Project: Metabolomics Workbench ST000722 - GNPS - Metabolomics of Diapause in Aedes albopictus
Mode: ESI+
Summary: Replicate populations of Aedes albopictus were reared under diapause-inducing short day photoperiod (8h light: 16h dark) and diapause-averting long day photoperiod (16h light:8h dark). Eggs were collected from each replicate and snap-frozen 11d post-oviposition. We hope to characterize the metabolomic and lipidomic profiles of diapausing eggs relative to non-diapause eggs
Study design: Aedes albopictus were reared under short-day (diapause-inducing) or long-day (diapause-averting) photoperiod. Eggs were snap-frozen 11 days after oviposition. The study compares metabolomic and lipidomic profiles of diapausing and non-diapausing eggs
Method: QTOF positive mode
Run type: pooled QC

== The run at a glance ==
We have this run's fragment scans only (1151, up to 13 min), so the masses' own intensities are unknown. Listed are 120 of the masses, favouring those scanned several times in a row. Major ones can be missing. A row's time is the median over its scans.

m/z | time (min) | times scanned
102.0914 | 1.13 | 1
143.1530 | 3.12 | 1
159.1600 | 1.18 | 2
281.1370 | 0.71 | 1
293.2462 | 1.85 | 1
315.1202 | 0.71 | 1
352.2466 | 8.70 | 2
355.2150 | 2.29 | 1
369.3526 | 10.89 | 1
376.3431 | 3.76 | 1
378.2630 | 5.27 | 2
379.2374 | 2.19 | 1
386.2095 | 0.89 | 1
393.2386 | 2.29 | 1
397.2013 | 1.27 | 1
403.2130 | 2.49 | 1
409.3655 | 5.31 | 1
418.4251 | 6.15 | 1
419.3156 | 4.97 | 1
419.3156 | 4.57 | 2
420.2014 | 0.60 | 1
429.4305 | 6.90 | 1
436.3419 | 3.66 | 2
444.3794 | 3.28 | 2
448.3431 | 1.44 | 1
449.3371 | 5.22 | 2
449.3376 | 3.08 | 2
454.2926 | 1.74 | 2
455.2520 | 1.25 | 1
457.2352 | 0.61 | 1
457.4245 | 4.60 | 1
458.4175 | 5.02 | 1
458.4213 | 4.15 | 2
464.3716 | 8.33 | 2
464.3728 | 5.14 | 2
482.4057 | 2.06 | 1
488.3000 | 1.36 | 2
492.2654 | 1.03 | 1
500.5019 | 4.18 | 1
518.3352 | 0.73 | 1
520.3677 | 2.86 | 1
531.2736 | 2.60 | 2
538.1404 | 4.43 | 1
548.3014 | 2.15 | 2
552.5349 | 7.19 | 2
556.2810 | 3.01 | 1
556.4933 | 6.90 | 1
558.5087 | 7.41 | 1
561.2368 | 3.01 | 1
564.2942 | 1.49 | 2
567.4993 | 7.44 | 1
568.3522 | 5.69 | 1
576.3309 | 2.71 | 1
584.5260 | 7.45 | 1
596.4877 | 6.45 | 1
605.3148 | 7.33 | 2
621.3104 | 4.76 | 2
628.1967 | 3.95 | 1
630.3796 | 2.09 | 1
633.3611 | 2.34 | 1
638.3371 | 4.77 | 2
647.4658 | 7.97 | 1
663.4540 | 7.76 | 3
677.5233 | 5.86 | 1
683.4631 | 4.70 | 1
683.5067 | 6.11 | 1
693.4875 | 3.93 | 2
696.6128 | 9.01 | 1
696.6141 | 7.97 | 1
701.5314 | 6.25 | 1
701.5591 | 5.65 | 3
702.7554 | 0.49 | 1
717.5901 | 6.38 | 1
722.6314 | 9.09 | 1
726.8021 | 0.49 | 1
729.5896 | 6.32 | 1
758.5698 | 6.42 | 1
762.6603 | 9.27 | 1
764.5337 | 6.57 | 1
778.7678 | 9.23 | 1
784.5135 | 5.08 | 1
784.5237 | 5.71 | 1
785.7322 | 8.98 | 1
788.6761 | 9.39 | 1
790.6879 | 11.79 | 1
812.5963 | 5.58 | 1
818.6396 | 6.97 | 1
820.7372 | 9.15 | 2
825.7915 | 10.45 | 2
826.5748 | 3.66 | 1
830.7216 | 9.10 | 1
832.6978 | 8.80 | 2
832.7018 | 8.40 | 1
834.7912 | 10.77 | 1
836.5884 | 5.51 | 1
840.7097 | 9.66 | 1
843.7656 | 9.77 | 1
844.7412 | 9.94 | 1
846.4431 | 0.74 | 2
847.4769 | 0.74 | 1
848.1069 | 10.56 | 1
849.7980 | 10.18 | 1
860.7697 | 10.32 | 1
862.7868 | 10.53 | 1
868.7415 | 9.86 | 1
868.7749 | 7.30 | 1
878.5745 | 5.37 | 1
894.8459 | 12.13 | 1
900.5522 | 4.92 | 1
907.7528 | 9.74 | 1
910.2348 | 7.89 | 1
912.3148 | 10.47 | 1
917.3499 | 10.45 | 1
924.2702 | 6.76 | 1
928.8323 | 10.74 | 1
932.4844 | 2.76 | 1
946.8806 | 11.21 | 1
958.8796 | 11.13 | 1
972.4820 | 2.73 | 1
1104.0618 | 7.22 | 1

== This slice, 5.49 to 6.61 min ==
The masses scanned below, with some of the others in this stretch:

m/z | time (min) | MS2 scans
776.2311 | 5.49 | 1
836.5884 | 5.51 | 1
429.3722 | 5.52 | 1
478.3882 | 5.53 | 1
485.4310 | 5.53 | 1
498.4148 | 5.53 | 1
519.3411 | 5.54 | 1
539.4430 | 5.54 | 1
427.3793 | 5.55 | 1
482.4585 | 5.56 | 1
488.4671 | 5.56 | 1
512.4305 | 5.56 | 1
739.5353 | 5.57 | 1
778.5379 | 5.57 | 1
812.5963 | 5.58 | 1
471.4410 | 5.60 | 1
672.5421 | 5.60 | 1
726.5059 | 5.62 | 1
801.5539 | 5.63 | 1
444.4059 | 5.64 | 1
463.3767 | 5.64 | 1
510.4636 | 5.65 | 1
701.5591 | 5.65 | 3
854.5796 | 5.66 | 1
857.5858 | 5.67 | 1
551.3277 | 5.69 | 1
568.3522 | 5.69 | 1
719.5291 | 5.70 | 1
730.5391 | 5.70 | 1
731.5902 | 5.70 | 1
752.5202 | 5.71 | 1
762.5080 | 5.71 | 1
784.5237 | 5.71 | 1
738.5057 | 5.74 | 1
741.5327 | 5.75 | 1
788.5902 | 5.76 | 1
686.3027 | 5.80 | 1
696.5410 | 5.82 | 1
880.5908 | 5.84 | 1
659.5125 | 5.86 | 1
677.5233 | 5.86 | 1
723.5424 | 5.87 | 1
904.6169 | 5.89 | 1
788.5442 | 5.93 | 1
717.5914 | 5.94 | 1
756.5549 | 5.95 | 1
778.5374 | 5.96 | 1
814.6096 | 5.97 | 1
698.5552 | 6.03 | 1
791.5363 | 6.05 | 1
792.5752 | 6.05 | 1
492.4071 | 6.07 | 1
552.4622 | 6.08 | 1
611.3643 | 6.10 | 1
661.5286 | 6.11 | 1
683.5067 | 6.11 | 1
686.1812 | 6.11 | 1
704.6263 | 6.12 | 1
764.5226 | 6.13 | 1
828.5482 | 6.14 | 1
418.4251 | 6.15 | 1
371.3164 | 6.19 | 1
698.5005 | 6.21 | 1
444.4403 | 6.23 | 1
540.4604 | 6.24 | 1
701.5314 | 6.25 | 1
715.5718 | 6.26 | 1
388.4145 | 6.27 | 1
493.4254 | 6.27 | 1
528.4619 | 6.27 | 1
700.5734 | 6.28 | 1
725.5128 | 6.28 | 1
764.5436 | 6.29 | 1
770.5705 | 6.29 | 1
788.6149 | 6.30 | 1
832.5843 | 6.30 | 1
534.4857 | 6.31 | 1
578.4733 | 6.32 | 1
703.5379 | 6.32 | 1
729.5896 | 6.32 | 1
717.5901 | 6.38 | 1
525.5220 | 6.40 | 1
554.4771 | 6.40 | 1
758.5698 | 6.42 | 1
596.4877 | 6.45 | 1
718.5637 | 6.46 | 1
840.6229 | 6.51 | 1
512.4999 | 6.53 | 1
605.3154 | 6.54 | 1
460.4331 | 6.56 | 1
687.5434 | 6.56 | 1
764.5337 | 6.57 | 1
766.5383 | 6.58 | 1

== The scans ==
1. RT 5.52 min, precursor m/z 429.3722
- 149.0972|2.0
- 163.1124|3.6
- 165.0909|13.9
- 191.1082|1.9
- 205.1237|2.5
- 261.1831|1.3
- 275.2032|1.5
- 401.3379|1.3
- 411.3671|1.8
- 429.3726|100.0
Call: Ranked ion formulas (unconfirmed): C29H49O2+ 0.62. If C29H49O2+: assigned product ions: 261.1831 C17H25O2+, 165.0909 C10H13O2+, 163.1124 C11H15O+.

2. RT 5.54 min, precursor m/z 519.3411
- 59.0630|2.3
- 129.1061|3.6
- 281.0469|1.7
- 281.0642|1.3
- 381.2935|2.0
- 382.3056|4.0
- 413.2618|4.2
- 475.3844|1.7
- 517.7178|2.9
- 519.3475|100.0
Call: Best ion formula, uncertain: C29H52KO5+. This ion alone may not settle the call.

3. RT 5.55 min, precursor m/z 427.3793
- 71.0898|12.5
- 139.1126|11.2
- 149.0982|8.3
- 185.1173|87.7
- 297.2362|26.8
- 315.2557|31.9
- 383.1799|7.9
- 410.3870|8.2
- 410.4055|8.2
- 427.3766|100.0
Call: Ion C26H51O4+, likely [M+H]+ of C26H50O4; structure open. Likely class: Fatty Acyls. A better scan would help confirm this.
Fragment ions:
- 139.1126 C9H15O+
- 185.1173 C10H17O3+
- 427.3766 C26H51O4+ (precursor)

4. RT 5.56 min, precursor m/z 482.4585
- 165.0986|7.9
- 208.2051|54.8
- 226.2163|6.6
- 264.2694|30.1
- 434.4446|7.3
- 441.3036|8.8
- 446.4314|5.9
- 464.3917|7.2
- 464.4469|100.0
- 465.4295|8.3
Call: A weak lead: Cer 30:1;O2, C30H59NO3, [M+H]+.
Fragment ions:
- 208.2051 C14H26N+
- 226.2163 C14H28NO+
- 264.2694 C18H34N+
- 464.4469 C30H58NO2+ (loss of H2O)
- 465.4295 C30H57O3+ (loss of NH3)

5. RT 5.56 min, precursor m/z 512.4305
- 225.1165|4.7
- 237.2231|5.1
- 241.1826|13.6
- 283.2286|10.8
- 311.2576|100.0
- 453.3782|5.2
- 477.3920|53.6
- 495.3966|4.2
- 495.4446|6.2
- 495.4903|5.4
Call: Neutral losses: H2O + NH3 to 477.3920. Ranked ion formulas (unconfirmed): C30H58NO5+ 0.63. If C30H58NO5+: assigned product ions: 477.3920 C30H53O4+, 311.2576 C19H35O3+.

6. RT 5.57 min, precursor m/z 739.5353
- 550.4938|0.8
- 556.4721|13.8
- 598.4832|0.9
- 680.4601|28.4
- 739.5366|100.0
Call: Probably SM 34:2;O3, C39H77N2O7P, as [M+Na]+.
Fragment ions:
- 680.4601 C36H68NNaO7P+ (loss of C3H9N)
- 739.5366 C39H77N2NaO7P+ (precursor)

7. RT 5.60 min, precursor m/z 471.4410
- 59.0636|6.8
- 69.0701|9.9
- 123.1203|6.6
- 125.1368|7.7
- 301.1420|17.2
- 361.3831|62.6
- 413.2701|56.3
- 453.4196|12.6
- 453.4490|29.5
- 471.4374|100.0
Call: Best ion formula, uncertain: C29H59O4+.

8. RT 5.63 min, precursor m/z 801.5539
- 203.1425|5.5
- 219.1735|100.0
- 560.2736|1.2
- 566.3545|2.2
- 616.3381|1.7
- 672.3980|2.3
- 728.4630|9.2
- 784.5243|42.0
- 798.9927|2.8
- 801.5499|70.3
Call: [M+NH4]+ of C48H69N3O6; best candidate, uncertain: Irganox 3114, CC(C)(C)c1cc(Cn2c(=O)n(Cc3cc(C(C)(C)C)c(O)c(C(C)(C)C)c3)c(=O)n(Cc3cc(C(C)(C)C)c(O)c(C(C)(C)C)c3)c2=O)cc(C(C)(C)C)c1O. Likely class: Benzene and substituted derivatives.
Fragment ions:
- 203.1425 C14H19O+
- 219.1735 C15H23O+
- 728.4630 C44H62N3O6+ (loss of C4H11N)
- 784.5243 C48H70N3O6+ (loss of NH3)
- 801.5499 C48H73N4O6+ (precursor)
Candidates for C48H69N3O6 [M+NH4]+, with the chance of each:
- 0.66 Irganox 3114, CC(C)(C)c1cc(Cn2c(=O)n(Cc3cc(C(C)(C)C)c(O)c(C(C)(C)C)c3)c(=O)n(Cc3cc(C(C)(C)C)c(O)c(C(C)(C)C)c3)c2=O)cc(C(C)(C)C)c1O
- 0.34 not listed

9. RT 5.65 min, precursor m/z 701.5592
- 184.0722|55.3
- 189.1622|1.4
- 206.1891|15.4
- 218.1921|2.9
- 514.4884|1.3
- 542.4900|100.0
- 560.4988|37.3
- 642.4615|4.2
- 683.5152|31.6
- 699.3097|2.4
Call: Lipid: SM 34:2;O2 (C39H77N2O6P, [M+H]+).
Fragment ions:
- 184.0722 C5H15NO4P+
- 206.1891 C14H24N+

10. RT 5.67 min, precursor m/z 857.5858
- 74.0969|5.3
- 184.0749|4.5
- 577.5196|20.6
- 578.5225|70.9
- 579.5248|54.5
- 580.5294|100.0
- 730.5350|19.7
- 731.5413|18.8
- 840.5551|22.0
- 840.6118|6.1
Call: Neutral losses: NH3 to 840.5551. Fragments with one fitting formula: 74.0969 C4H12N+.

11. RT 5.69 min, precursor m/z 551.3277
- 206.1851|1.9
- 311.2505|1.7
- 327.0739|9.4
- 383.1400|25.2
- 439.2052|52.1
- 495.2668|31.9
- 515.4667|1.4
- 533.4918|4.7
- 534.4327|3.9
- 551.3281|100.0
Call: [M+H]+ of C34H47O4P; best candidate, uncertain: bis(2,4-ditert-butylphenyl) phenyl phosphate, CC(C)(C)c1ccc(OP(=O)(Oc2ccccc2)Oc2ccc(C(C)(C)C)cc2C(C)(C)C)c(C(C)(C)C)c1. Likely class: Organic phosphoric acids and derivatives.
Fragment ions:
- 383.1400 C22H24O4P+
- 439.2052 C26H32O4P+
- 495.2668 C30H40O4P+ (loss of C4H8)
- 551.3281 C34H48O4P+ (precursor)
Candidates for C34H47O4P [M+H]+, with the chance of each:
- 0.54 bis(2,4-ditert-butylphenyl) phenyl phosphate, CC(C)(C)c1ccc(OP(=O)(Oc2ccccc2)Oc2ccc(C(C)(C)C)cc2C(C)(C)C)c(C(C)(C)C)c1
- 0.46 not listed

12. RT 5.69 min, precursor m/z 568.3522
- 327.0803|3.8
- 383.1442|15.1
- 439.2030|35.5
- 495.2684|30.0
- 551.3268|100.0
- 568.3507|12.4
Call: Elutes with scan 11, and the two masses fit one molecule, C34H47O4P, as [M+H]+ there and [M+NH4]+ here. That would make the ion C34H51NO4P+.
Fragment ions:
- 439.2030 C26H32O4P+
- 495.2684 C30H40O4P+ (loss of C4H11N)
- 551.3268 C34H48O4P+ (loss of NH3)
- 568.3507 C34H51NO4P+ (precursor)
Candidates for C34H47O4P [M+NH4]+, with the chance of each:
- 0.22 bis(2,4-ditert-butylphenyl) phenyl phosphate, CC(C)(C)c1ccc(OP(=O)(Oc2ccccc2)Oc2ccc(C(C)(C)C)cc2C(C)(C)C)c(C(C)(C)C)c1
- 0.12 CC(C)(C)c1ccc(OP(=O)(Oc2ccc(C(C)(C)C)cc2)Oc2ccc(C(C)(C)C)cc2C(C)(C)C)cc1 (in silico)
- 0.66 not listed

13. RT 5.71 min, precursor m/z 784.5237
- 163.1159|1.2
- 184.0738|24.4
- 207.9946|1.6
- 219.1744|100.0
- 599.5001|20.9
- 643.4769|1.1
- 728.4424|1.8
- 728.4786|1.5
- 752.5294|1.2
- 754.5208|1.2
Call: Ion C48H70N3O6+, likely [M+H]+ of C48H69N3O6; structure open.
Fragment ions:
- 219.1744 C15H23O+

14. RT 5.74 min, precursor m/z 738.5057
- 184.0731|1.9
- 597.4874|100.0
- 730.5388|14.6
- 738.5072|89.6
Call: Best ion formula, uncertain: C41H73NO8P+. Likely class: Glycerophospholipids.
Fragment ions:
- 597.4874 C39H65O4+
- 738.5072 C41H73NO8P+ (precursor)

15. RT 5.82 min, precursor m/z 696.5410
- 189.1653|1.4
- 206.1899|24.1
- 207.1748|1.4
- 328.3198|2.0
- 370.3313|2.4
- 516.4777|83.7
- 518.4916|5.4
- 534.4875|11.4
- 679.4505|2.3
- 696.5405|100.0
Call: A weak lead: HexCer 34:3;O2, C40H73NO8, [M+H]+.
Fragment ions:
- 206.1899 C14H24N+
- 516.4777 C34H62NO2+
- 518.4916 C34H64NO2+
- 534.4875 C34H64NO3+
- 696.5405 C40H74NO8+ (precursor)

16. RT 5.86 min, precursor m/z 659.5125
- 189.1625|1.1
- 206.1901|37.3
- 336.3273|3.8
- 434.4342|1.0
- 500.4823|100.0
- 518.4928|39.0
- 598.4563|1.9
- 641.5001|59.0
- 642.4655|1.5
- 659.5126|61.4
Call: A weak lead: PE-Cer 34:2;O2, C36H71N2O6P, [M+H]+.
Fragment ions:
- 206.1901 C14H24N+
- 500.4823 C34H62NO+
- 518.4928 C34H64NO2+
- 641.5001 C36H70N2O5P+ (loss of H2O)
- 659.5126 C36H72N2O6P+ (precursor)

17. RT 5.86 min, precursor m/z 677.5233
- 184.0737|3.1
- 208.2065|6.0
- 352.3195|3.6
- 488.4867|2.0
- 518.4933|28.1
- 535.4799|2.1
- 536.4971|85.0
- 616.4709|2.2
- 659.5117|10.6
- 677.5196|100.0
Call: A weak lead: PE-Cer 34:1;O3, C36H73N2O7P, [M+H]+.
Fragment ions:
- 208.2065 C14H26N+
- 352.3195 C22H42NO2+
- 518.4933 C34H64NO2+
- 659.5117 C36H72N2O6P+ (loss of H2O)
- 677.5196 C36H74N2O7P+ (precursor)

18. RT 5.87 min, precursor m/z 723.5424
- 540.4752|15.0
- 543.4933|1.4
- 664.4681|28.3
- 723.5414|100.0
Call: Ion C39H77N2NaO6P+, likely [M+Na]+ of C39H77N2O6P; structure open. Likely class: Sphingolipids.
Fragment ions:
- 664.4681 C36H68NNaO6P+ (loss of C3H9N)
- 723.5414 C39H77N2NaO6P+ (precursor)

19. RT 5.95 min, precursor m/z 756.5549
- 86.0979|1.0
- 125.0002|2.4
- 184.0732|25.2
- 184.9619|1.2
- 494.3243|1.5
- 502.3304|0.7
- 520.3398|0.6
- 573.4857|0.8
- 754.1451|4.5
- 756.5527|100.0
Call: Fragments are those of a phosphatidylcholine. Mass fits PC 34:3, C42H78NO8P, as [M+H]+.
Fragment ions:
- 125.0002 C2H6O4P+
- 184.0732 C5H15NO4P+
- 494.3243 C24H49NO7P+
- 756.5527 C42H79NO8P+ (precursor)

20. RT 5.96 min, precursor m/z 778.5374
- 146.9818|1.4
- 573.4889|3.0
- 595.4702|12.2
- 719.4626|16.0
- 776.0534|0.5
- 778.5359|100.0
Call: Elutes with scan 19, and the two masses fit one molecule, C42H78NO8P, as [M+H]+ there and [M+Na]+ here. The ion is then C42H78NNaO8P+.
Fragment ions:
- 146.9818 C2H5NaO4P+
- 573.4889 C37H65O4+
- 719.4626 C39H69NaO8P+ (loss of C3H9N)
- 778.5359 C42H78NNaO8P+ (precursor)

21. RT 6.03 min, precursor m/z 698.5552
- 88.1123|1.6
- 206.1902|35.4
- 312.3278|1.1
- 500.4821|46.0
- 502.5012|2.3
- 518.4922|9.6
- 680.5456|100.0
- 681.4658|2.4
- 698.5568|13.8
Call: A weak lead: HexCer 34:2;O2, C40H75NO8, [M+H]+.
Fragment ions:
- 206.1902 C14H24N+
- 500.4821 C34H62NO+
- 518.4922 C34H64NO2+
- 680.5456 C40H74NO7+ (loss of H2O)
- 698.5568 C40H76NO8+ (precursor)

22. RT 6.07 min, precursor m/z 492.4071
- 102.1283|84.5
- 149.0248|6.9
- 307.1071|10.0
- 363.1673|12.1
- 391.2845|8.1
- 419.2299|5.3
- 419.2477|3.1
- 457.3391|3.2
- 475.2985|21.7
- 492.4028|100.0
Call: Best ion formula, uncertain: C30H54NO4+. A better scan would help confirm this.
Fragment ions:
- 391.2845 C24H39O4+
- 492.4028 C30H54NO4+ (precursor)

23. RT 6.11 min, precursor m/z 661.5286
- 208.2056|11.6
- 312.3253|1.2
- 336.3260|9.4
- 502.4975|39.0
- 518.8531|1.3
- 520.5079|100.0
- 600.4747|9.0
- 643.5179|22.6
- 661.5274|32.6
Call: A weak lead: PE-Cer 34:1;O2, C36H73N2O6P, [M+H]+.
Fragment ions:
- 208.2056 C14H26N+
- 336.3260 C22H42NO+
- 502.4975 C34H64NO+
- 520.5079 C34H66NO2+
- 600.4747 C34H67NO5P+ (loss of C2H7NO)
- 643.5179 C36H72N2O5P+ (loss of H2O)
- 661.5274 C36H74N2O6P+ (precursor)

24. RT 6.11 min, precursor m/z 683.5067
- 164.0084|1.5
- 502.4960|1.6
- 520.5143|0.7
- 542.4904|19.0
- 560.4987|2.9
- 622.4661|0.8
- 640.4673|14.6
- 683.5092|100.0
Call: Elutes with scan 23, and together they fit one molecule, C36H73N2O6P, as [M+H]+ there and [M+Na]+ here. A weak lead: PE-Cer 34:1;O2, C36H73N2O6P, [M+Na]+.
Fragment ions:
- 164.0084 C2H8NNaO4P+
- 542.4904 C34H65NNaO2+
- 560.4987 C34H67NNaO3+
- 640.4673 C34H68NNaO6P+ (loss of C2H5N)
- 683.5092 C36H73N2NaO6P+ (precursor)

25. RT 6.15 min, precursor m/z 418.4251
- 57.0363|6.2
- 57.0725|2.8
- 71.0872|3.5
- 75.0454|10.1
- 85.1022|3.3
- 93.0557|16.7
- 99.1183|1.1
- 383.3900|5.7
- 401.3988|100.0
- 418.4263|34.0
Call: Best ion formula, uncertain: C25H56NO3+. This ion alone may not settle the call.
Fragment ions:
- 383.3900 C25H51O2+ (loss of H2O + NH3)
- 401.3988 C25H53O3+ (loss of NH3)
- 418.4263 C25H56NO3+ (precursor)

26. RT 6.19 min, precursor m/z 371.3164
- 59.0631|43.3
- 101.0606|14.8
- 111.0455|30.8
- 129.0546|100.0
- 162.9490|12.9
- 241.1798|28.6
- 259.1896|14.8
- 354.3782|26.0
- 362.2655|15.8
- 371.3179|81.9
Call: Ion C22H43O4+, likely [M+H]+ of C22H42O4; structure open.

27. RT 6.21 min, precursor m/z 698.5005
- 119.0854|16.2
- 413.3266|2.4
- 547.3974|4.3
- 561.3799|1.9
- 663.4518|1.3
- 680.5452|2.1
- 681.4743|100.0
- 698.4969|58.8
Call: Best ion formula, uncertain: C42H68NO7+.
Fragment ions:
- 119.0854 C9H11+
- 547.3974 C33H55O6+
- 681.4743 C42H65O7+ (loss of NH3)
- 698.4969 C42H68NO7+ (precursor)
Candidates for C42H64O7 [M+NH4]+, with the chance of each:
- 0.14 CCCCCCCCCCCCCCCCCC(=O)OCC(O)C1OC(c2ccc(C)c(C)c2)OC2COC(c3ccc(C)c(C)c3)OC21
- 0.86 not listed

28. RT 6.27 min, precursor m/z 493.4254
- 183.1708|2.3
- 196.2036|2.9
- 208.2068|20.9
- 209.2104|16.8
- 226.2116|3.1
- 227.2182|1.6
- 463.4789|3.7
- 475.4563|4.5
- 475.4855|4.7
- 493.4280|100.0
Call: Best ion formula, uncertain: C31H57O4+.

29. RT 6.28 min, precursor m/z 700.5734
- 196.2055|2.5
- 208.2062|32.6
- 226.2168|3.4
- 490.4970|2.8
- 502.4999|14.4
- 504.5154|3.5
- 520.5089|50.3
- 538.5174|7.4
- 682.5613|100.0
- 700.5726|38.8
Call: Probably HexCer 34:1;O2, C40H77NO8, as [M+H]+.
Fragment ions:
- 208.2062 C14H26N+
- 502.4999 C34H64NO+
- 520.5089 C34H66NO2+
- 538.5174 C34H68NO3+
- 682.5613 C40H76NO7+ (loss of H2O)
- 700.5726 C40H78NO8+ (precursor)

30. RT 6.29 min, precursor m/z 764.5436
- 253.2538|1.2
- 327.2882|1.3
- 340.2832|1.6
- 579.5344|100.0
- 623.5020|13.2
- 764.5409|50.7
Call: Level 3: PS 34:0 | C40H78NO10P | [M+H]+.
Fragment ions:
- 579.5344 C37H71O4+
- 623.5020 C34H72O7P+
- 764.5409 C40H79NO10P+ (precursor)

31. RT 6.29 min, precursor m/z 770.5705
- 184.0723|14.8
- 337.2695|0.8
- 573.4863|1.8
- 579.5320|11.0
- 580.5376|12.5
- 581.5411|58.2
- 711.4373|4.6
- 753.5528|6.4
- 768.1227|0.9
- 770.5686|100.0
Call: Best ion formula, uncertain: C40H83NO10P+. What was isolated is the M+2 isotope of that ion.

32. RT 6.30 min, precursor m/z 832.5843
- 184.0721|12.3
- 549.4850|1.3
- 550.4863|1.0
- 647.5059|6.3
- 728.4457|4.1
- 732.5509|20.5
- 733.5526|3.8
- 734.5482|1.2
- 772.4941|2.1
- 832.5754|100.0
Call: Fragments are those of a phosphatidylcholine. Mass fits PC 40:7, C48H82NO8P, as [M+H]+.
Fragment ions:
- 184.0721 C5H15NO4P+
- 549.4850 C35H65O4+
- 734.5482 C43H77NO6P+ (loss of C5H6O2)
- 832.5754 C48H83NO8P+ (precursor)

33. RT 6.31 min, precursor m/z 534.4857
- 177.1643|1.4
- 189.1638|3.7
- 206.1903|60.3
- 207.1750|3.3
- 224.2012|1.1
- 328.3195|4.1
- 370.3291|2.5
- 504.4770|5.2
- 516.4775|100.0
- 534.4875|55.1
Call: Probably Cer 34:3;O2, C34H63NO3, as [M+H]+.
Fragment ions:
- 206.1903 C14H24N+
- 328.3195 C20H42NO2+
- 504.4770 C33H62NO2+ (loss of CH2O)
- 516.4775 C34H62NO2+ (loss of H2O)
- 534.4875 C34H64NO3+ (precursor)

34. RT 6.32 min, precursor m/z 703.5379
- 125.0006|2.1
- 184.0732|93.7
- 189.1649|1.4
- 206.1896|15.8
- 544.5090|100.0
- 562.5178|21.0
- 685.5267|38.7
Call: Best ion formula, uncertain: C38H76N2O7P+. Likely class: Organic phosphoric acids and derivatives.
Fragment ions:
- 184.0732 C5H15NO4P+
- 206.1896 C14H24N+
- 544.5090 C36H66NO2+
- 562.5178 C36H68NO3+
- 685.5267 C38H74N2O6P+ (loss of H2O)

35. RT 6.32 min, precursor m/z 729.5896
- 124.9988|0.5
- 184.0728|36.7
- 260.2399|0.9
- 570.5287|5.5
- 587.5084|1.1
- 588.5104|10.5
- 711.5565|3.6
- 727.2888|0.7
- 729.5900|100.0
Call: sphingomyelin; SM 36:2;O2; C41H81N2O6P; [M+H]+.
Fragment ions:
- 184.0728 C5H15NO4P+
- 588.5104 C34H71NO4P+
- 729.5900 C41H82N2O6P+ (precursor)

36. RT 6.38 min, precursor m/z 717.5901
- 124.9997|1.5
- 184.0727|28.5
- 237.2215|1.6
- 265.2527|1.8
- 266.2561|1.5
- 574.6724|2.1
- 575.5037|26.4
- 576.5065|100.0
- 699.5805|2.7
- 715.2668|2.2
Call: Ion formula C40H82N2O6P+; adduct and structure open.

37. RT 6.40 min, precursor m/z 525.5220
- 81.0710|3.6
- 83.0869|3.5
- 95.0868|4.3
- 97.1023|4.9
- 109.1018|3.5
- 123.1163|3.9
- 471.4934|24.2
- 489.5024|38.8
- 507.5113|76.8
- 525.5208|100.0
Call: Ion C34H69O3+, likely [M+H]+ of C34H68O3; structure open.
Fragment ions:
- 109.1018 C8H13+
- 123.1163 C9H15+
- 471.4934 C34H63+ (loss of 3 H2O)
- 489.5024 C34H65O+ (loss of 2 H2O)
- 507.5113 C34H67O2+ (loss of H2O)
- 525.5208 C34H69O3+ (precursor)

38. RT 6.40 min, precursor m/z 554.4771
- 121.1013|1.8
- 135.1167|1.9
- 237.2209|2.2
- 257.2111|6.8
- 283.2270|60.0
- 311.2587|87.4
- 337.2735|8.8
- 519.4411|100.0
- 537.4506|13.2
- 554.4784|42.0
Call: Fragments are those of a diacylglycerol. Mass fits DG 14:1_16:1, C33H60O5, as [M+NH4]+.
Fragment ions:
- 257.2111 C15H29O3+
- 283.2270 C17H31O3+
- 311.2587 C19H35O3+
- 337.2735 C21H37O3+
- 519.4411 C33H59O4+ (loss of H2O + NH3)
- 537.4506 C33H61O5+ (loss of NH3)
- 554.4784 C33H64NO5+ (precursor)

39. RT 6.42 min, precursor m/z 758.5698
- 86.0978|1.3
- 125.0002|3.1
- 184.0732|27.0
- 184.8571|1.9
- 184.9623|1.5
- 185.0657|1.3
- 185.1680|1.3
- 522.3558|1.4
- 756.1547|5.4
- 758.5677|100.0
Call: PC 34:2, C42H80NO8P, [M+H]+; phosphatidylcholine by its class-specific fragments.
Fragment ions:
- 125.0002 C2H6O4P+
- 184.0732 C5H15NO4P+
- 522.3558 C26H53NO7P+
- 758.5677 C42H81NO8P+ (precursor)

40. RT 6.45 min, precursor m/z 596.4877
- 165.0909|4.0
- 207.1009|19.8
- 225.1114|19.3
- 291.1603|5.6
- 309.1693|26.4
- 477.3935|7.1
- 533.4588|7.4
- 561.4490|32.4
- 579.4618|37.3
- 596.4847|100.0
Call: Best ion formula, uncertain: C35H66NO6+.
Fragment ions:
- 165.0909 C10H13O2+
- 207.1009 C12H15O3+
- 225.1114 C12H17O4+
- 291.1603 C17H23O4+
- 309.1693 C17H25O5+
- 477.3935 C30H53O4+
- 533.4588 C34H61O4+ (loss of CH5NO2)
- 561.4490 C35H61O5+ (loss of H2O + NH3)
- 579.4618 C35H63O6+ (loss of NH3)
- 596.4847 C35H66NO6+ (precursor)

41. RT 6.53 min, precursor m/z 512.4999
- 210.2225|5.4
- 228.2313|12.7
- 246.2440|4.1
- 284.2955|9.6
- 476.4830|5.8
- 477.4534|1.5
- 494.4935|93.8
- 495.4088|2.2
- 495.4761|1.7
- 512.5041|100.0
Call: Lipid Cer 32:0;O2 (C32H65NO3, [M+H]+); chains and positions are not fixed.
Fragment ions:
- 210.2225 C14H28N+
- 228.2313 C14H30NO+
- 246.2440 C14H32NO2+
- 284.2955 C18H38NO+
- 476.4830 C32H62NO+ (loss of 2 H2O)
- 494.4935 C32H64NO2+ (loss of H2O)
- 512.5041 C32H66NO3+ (precursor)

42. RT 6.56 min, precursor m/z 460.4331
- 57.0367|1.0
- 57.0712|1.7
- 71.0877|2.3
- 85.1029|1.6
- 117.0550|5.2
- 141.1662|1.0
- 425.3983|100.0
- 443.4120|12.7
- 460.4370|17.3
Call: Ion C27H58NO4+, likely [M+NH4]+ of C27H54O4; structure open. Likely class: Glycerolipids.
Fragment ions:
- 117.0550 C5H9O3+
- 425.3983 C27H53O3+ (loss of H2O + NH3)
- 460.4370 C27H58NO4+ (precursor)

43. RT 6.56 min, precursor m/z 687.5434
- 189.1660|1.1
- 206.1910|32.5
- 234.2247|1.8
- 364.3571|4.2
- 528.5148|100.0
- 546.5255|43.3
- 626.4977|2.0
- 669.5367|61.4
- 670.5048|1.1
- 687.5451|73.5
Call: Probably PE-Cer 36:2;O2, C38H75N2O6P, as [M+H]+.
Fragment ions:
- 206.1910 C14H24N+
- 364.3571 C24H46NO+
- 528.5148 C36H66NO+
- 546.5255 C36H68NO2+
- 687.5451 C38H76N2O6P+ (precursor)

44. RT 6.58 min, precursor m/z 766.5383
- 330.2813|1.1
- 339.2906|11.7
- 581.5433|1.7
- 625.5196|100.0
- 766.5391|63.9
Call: Ion formula C43H77NO8P+; adduct and structure open. Likely class: Glycerophospholipids.
Fragment ions:
- 339.2906 C21H39O3+
- 625.5196 C41H69O4+
- 766.5391 C43H77NO8P+ (precursor)

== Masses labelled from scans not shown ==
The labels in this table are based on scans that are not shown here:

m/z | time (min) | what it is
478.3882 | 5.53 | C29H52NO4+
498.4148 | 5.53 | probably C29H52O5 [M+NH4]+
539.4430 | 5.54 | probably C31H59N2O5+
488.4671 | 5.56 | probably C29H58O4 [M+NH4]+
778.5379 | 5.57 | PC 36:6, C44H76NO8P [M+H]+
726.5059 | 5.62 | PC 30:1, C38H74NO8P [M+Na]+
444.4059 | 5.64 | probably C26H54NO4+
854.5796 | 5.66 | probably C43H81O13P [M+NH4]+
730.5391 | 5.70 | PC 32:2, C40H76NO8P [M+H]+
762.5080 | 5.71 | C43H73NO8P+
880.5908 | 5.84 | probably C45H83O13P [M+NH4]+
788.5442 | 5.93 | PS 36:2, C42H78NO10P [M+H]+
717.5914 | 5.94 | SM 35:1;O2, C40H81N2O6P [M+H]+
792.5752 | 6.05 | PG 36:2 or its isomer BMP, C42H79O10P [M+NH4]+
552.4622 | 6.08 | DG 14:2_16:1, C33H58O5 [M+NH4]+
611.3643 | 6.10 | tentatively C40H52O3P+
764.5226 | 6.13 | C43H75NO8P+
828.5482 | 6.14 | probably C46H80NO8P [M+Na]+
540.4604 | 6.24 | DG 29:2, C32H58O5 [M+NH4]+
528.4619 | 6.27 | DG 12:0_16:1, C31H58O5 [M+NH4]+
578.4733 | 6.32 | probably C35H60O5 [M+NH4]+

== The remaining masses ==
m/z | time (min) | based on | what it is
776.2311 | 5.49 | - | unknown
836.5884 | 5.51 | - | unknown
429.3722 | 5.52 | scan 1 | unknown
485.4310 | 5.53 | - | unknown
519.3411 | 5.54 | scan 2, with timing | probably [M+K]+ of the molecule that gives 498.4148 (C29H52O5)
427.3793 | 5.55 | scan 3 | probably C26H50O4 [M+H]+
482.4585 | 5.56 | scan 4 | tentatively Cer 30:1;O2, C30H59NO3 [M+H]+
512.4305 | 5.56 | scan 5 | unknown
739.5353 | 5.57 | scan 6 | likely SM 34:2;O3, C39H77N2O7P [M+Na]+
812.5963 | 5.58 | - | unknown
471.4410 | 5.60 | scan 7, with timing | probably [M+H]+ of the molecule that gives 488.4671 (C29H58O4)
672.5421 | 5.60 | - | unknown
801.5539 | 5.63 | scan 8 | tentatively Irganox 3114, C48H69N3O6 [M+NH4]+, usually a lab contaminant
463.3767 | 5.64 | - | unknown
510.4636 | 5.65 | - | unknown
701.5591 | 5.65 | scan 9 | SM 34:2;O2, C39H77N2O6P [M+H]+
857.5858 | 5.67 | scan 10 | unknown
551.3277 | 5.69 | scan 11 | tentatively bis(2,4-ditert-butylphenyl) phenyl phosphate, C34H47O4P [M+H]+, usually a lab contaminant
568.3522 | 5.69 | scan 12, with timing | probably [M+NH4]+ of the molecule that gives 551.3277 (tentatively bis(2,4-ditert-butylphenyl) phenyl phosphate), usually a lab contaminant
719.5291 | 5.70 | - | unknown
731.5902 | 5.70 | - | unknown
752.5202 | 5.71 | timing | probably [M+Na]+ of the molecule that gives 730.5391 (PC 32:2)
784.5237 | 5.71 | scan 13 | probably C48H69N3O6 [M+H]+
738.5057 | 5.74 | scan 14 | tentatively C41H73NO8P+
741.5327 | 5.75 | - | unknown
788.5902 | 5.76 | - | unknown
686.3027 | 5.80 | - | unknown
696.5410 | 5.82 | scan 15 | tentatively HexCer 34:3;O2, C40H73NO8 [M+H]+
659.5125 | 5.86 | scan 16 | tentatively PE-Cer 34:2;O2, C36H71N2O6P [M+H]+
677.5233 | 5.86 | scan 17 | tentatively PE-Cer 34:1;O3, C36H73N2O7P [M+H]+
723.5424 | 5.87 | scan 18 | probably C39H77N2O6P [M+Na]+
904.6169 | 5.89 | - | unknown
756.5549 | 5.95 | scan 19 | PC 34:3, C42H78NO8P [M+H]+
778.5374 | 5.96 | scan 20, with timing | probably [M+Na]+ of the molecule that gives 756.5549 (PC 34:3)
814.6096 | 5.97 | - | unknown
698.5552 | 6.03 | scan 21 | tentatively HexCer 34:2;O2, C40H75NO8 [M+H]+
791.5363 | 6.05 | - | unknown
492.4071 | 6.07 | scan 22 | tentatively C30H54NO4+
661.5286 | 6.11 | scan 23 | tentatively PE-Cer 34:1;O2, C36H73N2O6P [M+H]+
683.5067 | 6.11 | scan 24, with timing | probably [M+Na]+ of the molecule that gives 661.5286 (tentatively PE-Cer 34:1;O2)
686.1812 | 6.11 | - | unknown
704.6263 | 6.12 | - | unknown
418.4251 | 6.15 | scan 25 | tentatively C25H56NO3+
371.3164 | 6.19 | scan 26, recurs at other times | probably C22H42O4 [M+H]+ (perhaps background, or a peak's tail)
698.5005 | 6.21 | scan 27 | tentatively C42H68NO7+
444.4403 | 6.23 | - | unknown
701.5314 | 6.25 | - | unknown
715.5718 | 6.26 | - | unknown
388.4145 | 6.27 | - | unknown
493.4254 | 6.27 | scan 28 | tentatively C31H57O4+
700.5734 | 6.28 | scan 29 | likely HexCer 34:1;O2, C40H77NO8 [M+H]+
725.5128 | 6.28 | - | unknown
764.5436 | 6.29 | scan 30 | PS 34:0, C40H78NO10P [M+H]+
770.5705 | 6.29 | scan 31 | perhaps an isotope peak of C40H83NO10P+
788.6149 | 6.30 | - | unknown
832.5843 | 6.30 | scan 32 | PC 40:7, C48H82NO8P [M+H]+
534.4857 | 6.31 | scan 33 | likely Cer 34:3;O2, C34H63NO3 [M+H]+
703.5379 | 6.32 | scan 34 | tentatively C38H76N2O7P+
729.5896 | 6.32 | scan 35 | SM 36:2;O2, C41H81N2O6P [M+H]+
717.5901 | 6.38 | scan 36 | probably C40H82N2O6P+
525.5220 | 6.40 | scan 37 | probably C34H68O3 [M+H]+
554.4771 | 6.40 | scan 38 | DG 14:1_16:1, C33H60O5 [M+NH4]+
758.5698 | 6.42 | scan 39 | PC 34:2, C42H80NO8P [M+H]+
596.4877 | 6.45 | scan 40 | tentatively C35H66NO6+
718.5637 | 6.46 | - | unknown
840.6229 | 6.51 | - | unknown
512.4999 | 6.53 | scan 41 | Cer 32:0;O2, C32H65NO3 [M+H]+
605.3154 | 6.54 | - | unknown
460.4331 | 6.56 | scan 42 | probably C27H54O4 [M+NH4]+
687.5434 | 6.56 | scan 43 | likely PE-Cer 36:2;O2, C38H75N2O6P [M+H]+
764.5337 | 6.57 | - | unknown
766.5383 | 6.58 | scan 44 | C43H77NO8P+

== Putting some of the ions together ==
- At 5.53 min, 2 masses probably come from one molecule, C29H52O5: 498.4148 [M+NH4]+ and 519.3411 [M+K]+.
- At 5.56 min, 2 masses probably come from one molecule, C29H58O4: 488.4671 [M+NH4]+ and 471.4410 [M+H]+.
- At 5.69 min, 2 masses probably come from one molecule, tentatively bis(2,4-ditert-butylphenyl) phenyl phosphate (C34H47O4P), usually a lab contaminant: 551.3277 [M+H]+ and 568.3522 [M+NH4]+.
- At 5.70 min, 2 masses probably come from one molecule, PC 32:2 (C40H76NO8P): 730.5391 [M+H]+ and 752.5202 [M+Na]+.
- At 5.95 min, 2 masses probably come from one molecule, PC 34:3 (C42H78NO8P): 756.5549 [M+H]+ and 778.5374 [M+Na]+.
- At 6.11 min, 2 masses probably come from one molecule, tentatively PE-Cer 34:1;O2 (C36H73N2O6P): 661.5286 [M+H]+ and 683.5067 [M+Na]+.